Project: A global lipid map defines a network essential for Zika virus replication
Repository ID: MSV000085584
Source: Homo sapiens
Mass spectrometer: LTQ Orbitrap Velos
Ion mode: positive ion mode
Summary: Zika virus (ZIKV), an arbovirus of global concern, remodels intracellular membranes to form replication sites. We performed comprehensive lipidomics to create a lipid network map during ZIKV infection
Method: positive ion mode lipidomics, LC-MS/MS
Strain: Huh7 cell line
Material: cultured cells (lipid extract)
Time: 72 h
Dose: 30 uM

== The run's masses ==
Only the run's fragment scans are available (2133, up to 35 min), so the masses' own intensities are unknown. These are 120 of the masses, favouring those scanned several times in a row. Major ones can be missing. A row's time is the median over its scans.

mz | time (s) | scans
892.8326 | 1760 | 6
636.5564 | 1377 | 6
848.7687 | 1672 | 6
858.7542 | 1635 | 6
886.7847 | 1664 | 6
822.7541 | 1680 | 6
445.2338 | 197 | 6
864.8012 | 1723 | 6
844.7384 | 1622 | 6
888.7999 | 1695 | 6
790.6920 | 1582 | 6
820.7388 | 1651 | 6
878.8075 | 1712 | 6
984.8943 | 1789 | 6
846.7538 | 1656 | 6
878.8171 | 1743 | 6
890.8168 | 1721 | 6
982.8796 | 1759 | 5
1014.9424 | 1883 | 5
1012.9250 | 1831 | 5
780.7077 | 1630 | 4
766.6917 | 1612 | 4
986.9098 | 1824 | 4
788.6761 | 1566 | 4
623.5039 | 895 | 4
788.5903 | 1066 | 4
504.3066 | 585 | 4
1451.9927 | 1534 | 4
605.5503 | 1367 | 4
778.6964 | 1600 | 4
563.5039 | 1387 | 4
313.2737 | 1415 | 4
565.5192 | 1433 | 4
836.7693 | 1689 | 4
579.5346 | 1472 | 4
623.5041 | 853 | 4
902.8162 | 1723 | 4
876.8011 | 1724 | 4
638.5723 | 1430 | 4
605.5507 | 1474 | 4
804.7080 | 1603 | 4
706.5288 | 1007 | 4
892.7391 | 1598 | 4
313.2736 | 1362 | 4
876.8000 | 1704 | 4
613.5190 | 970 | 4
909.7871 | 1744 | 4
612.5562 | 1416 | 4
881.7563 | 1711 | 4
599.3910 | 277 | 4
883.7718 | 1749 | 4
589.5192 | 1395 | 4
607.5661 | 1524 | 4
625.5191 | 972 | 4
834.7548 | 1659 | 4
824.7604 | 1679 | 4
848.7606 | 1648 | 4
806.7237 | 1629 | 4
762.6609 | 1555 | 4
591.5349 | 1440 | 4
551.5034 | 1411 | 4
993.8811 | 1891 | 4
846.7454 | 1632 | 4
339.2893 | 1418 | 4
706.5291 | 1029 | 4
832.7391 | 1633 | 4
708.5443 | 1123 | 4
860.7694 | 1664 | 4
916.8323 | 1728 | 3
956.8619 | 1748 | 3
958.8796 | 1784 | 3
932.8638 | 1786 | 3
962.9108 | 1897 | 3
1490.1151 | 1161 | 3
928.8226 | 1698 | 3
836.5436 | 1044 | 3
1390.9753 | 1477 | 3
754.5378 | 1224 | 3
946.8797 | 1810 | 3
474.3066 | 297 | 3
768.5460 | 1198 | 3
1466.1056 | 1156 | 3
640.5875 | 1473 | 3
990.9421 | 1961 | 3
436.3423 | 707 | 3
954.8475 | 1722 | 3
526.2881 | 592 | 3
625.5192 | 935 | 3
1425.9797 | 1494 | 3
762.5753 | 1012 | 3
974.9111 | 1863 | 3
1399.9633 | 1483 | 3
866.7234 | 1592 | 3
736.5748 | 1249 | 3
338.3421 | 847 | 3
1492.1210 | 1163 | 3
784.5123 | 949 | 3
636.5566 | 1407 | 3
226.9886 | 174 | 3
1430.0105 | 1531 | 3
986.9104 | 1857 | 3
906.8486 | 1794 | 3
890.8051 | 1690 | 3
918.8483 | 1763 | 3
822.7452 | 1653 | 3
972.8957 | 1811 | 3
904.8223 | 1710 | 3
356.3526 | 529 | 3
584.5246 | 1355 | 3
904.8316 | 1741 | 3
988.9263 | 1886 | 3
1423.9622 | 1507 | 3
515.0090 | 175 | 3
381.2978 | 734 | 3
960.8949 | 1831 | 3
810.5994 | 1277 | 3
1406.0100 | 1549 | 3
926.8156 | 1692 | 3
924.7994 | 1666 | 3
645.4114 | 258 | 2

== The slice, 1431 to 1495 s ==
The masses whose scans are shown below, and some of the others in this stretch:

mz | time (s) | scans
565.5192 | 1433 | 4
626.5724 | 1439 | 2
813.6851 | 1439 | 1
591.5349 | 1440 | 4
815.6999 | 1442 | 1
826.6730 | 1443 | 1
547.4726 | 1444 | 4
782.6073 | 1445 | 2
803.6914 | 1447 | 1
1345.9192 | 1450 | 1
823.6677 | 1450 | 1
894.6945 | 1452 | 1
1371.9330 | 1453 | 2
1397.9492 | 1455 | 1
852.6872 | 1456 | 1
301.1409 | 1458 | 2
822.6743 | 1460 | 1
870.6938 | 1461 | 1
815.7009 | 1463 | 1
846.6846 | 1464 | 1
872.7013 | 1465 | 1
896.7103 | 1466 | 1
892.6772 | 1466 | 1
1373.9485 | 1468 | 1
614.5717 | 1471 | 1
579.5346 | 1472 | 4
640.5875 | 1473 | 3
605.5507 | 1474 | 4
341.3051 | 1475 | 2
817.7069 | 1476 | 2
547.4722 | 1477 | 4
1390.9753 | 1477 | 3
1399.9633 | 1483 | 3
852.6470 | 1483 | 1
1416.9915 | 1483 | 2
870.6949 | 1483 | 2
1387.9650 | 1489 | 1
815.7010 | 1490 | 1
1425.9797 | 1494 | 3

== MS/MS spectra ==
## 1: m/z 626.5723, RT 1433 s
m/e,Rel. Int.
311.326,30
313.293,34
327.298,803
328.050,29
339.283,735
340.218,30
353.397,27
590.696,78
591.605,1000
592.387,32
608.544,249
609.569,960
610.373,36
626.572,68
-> Ion formula probably C38H76NO5+. Much of the strong signal is not assigned to this ion.

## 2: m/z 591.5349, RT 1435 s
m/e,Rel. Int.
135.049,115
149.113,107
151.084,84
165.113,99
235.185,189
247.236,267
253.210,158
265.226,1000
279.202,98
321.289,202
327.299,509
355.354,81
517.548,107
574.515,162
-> The ion is C38H71O4+. This scan alone may not settle the call. Much of the strong signal is not assigned to this ion.

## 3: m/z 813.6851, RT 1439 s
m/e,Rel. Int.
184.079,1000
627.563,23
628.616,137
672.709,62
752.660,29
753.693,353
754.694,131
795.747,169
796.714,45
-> Ion formula probably C47H94N2O6P+. This scan alone may not settle the call. Much of the strong signal is not assigned to this ion.

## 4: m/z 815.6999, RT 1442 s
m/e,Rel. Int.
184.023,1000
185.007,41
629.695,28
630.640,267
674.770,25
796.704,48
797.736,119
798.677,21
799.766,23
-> Ion formula probably C47H96N2O6P+.

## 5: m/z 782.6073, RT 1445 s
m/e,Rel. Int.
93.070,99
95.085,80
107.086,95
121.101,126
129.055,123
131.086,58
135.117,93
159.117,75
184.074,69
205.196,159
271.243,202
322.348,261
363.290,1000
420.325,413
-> The ion is C45H85NO7P+. Confidence 0.99.
Assigned peaks: m/z 93.070 C7H9+; m/z 95.085 C7H11+; m/z 107.086 C8H11+; m/z 121.101 C9H13+; m/z 129.055 C6H9O3+; m/z 131.086 C10H11+; m/z 135.117 C10H15+; m/z 159.117 C12H15+; m/z 184.074 C5H15NO4P+; m/z 205.196 C15H25+; m/z 271.243 C20H31+; m/z 322.348 C22H44N+; m/z 363.290 C23H39O3+

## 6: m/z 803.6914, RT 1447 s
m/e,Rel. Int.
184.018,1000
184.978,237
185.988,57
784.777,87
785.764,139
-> Ion formula probably C46H94N2O6P+. The selected precursor is its M+2 isotope peak.

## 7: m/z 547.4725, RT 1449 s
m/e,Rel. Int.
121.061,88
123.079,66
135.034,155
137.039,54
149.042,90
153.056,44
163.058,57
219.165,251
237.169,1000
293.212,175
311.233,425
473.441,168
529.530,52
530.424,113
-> The ion is C35H63O4+. This scan alone may not settle the call. Much of the strong signal is not assigned to this ion.

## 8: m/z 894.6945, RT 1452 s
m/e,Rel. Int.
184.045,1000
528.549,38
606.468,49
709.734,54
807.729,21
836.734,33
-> Ion formula probably C52H97NO8P+.

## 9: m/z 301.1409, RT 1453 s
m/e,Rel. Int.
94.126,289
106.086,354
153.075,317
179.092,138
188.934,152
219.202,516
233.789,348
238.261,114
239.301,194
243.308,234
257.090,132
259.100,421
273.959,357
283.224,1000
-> The ion is C16H22NaO4+. This ion alone may not settle the call. Much of the strong signal is not assigned to this ion.

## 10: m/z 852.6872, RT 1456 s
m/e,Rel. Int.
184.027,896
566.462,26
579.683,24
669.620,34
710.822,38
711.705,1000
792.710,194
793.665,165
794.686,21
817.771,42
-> Ion formula probably C50H95NO7P+. This scan alone may not settle the call.

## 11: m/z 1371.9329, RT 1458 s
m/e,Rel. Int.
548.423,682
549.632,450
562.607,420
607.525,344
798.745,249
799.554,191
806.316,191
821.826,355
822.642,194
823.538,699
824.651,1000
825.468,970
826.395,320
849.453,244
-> Ion formula probably C75H137O17P2+. This ion alone may not settle the call. Much of the strong signal is not assigned to this ion.

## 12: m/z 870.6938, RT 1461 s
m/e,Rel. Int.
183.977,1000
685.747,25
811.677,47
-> Ion formula probably C50H97NO8P+. Confidence 0.57.

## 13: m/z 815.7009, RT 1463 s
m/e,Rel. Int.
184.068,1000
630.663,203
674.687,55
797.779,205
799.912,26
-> Ion formula probably C47H96N2O6P+.

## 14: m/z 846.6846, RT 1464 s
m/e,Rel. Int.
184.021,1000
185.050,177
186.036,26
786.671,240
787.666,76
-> Ion formula probably C48H95NO8P+. The selected precursor is its M+2 isotope peak.

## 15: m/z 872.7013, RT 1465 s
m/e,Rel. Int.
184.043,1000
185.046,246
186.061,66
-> Ion formula probably C50H97NO8P+. The selected precursor is its M+2 isotope peak. Confidence 0.71.

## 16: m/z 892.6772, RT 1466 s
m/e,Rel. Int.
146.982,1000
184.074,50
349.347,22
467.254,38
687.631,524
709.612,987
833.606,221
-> Ion C50H96NNaO8P+, likely [M+Na]+ of C50H96NO8P; structure open. Confidence 0.98.
Assigned peaks: m/z 146.982 C2H5NaO4P+; m/z 833.606 C47H87NaO8P+ (C3H9N lost)

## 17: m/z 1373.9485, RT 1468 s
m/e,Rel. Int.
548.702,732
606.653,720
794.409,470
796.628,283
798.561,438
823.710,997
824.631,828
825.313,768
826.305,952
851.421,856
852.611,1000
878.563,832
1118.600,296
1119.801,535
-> Ion formula probably C75H139O17P2+. This ion alone may not settle the call. Much of the strong signal is not assigned to this ion.

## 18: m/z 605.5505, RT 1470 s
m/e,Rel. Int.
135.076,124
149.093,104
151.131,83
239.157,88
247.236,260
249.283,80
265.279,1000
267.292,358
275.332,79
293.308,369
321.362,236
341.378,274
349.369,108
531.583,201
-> Ion formula probably C39H73O4+. This scan alone may not settle the call. Much of the strong signal is not assigned to this ion.

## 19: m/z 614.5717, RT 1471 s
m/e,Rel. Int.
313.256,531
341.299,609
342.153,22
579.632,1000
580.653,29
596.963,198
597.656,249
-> Ion formula probably C37H76NO5+. Much of the strong signal is not assigned to this ion.

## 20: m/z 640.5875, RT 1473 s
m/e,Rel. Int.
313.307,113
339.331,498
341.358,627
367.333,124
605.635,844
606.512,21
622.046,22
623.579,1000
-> Ion formula probably C39H78NO5+. Much of the strong signal is not assigned to this ion.

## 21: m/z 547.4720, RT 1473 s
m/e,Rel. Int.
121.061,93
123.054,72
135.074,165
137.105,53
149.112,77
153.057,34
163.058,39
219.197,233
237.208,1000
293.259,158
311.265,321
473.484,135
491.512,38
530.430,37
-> The ion is C35H63O4+. This scan alone may not settle the call. Much of the strong signal is not assigned to this ion.

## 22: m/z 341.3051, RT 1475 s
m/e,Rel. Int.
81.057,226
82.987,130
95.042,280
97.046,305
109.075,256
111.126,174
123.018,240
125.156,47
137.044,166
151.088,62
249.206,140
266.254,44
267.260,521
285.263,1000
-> The ion is C21H41O3+. This scan alone may not settle the call. Much of the strong signal is not assigned to this ion.

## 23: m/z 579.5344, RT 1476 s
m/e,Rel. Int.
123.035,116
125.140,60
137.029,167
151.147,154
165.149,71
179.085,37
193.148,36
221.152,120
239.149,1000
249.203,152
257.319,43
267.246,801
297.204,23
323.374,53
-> The ion is C37H71O4+. This scan alone may not settle the call.

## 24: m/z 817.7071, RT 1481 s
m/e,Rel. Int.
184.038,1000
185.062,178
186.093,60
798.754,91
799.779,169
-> A weak lead: SM 42:1;O2, C47H96N2O6P, [M]+. The selected precursor is its M+2 isotope peak. Confidence 0.61.

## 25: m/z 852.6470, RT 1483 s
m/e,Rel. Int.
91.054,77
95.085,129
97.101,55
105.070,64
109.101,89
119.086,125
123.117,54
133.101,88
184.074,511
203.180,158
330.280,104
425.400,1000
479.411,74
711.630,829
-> The ion is C49H91NO8P+. Confidence 0.99. Likely class: Glycerophospholipids.
Assigned peaks: m/z 91.054 C7H7+; m/z 95.085 C7H11+; m/z 97.101 C7H13+; m/z 105.070 C8H9+; m/z 109.101 C8H13+; m/z 119.086 C9H11+; m/z 123.117 C9H15+; m/z 133.101 C10H13+; m/z 184.074 C5H15NO4P+; m/z 203.180 C15H23+; m/z 330.280 C22H36NO+; m/z 425.400 C27H53O3+; m/z 479.411 C30H55O4+; m/z 711.630 C47H83O4+ (C2H8NO4P lost)

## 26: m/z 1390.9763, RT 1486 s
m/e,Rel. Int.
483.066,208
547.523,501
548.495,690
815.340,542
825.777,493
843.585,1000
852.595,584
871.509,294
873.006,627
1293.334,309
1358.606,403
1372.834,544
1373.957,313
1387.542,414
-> Ion formula probably C75H142NO17P2+. This ion alone may not settle the call.

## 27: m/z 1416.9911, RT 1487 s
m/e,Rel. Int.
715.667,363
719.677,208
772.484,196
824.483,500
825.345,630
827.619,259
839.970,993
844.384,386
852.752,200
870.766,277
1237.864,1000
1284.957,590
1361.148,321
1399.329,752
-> A weak lead: CL 68:5, C77H140O17P2, [M+NH4]+.

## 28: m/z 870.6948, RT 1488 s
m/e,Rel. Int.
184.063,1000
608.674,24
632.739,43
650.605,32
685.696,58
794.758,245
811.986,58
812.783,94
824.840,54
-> Ion formula probably C50H97NO8P+.

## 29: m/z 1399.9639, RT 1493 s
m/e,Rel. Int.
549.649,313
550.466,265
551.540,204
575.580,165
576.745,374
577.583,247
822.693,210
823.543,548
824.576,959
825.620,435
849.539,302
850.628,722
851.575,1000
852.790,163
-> Ion formula probably C77H141O17P2+. This ion alone may not settle the call. Much of the strong signal is not assigned to this ion.

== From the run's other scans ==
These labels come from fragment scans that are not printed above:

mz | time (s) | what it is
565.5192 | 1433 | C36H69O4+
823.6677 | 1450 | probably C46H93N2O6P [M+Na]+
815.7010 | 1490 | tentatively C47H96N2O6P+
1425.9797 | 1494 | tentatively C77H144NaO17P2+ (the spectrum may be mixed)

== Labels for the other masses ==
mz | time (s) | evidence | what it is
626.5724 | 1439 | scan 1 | tentatively C38H76NO5+ (the spectrum may be mixed)
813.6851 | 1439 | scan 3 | tentatively C47H94N2O6P+ (the spectrum may be mixed)
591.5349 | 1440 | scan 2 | probably C38H71O4+ (the spectrum may be mixed)
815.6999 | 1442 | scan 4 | tentatively C47H96N2O6P+
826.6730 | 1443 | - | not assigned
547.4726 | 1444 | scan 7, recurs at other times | probably C35H63O4+ (the spectrum may be mixed) (perhaps background, or a peak's tail)
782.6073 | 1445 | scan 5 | C45H85NO7P+
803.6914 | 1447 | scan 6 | perhaps an isotope peak of C46H94N2O6P+
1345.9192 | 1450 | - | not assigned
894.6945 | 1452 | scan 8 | tentatively C52H97NO8P+
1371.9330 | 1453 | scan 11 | tentatively C75H137O17P2+ (the spectrum may be mixed)
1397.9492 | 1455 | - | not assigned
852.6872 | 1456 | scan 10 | tentatively C50H95NO7P+
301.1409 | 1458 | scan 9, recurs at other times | probably C16H22NaO4+ (the spectrum may be mixed) (perhaps background, or a peak's tail)
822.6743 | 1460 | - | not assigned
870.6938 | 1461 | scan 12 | tentatively C50H97NO8P+
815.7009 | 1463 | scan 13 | tentatively C47H96N2O6P+
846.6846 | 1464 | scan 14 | perhaps an isotope peak of C48H95NO8P+
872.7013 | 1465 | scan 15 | perhaps an isotope peak of C50H97NO8P+
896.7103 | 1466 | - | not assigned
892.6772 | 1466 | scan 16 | probably C50H96NO8P [M+Na]+
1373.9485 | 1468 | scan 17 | tentatively C75H139O17P2+ (the spectrum may be mixed)
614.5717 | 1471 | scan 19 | tentatively C37H76NO5+ (the spectrum may be mixed)
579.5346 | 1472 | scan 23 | probably C37H71O4+
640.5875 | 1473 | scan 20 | tentatively C39H78NO5+ (the spectrum may be mixed)
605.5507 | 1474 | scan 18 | tentatively C39H73O4+ (the spectrum may be mixed)
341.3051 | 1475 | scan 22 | probably C21H41O3+ (the spectrum may be mixed)
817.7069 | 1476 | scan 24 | perhaps an isotope peak of C47H96N2O6P+
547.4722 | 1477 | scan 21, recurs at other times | probably C35H63O4+ (the spectrum may be mixed) (perhaps background, or a peak's tail)
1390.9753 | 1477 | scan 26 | tentatively C75H142NO17P2+
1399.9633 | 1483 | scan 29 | tentatively C77H141O17P2+ (the spectrum may be mixed)
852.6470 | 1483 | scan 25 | C49H91NO8P+
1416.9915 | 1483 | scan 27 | tentatively CL 68:5, C77H140O17P2 [M+NH4]+
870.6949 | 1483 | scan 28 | tentatively C50H97NO8P+
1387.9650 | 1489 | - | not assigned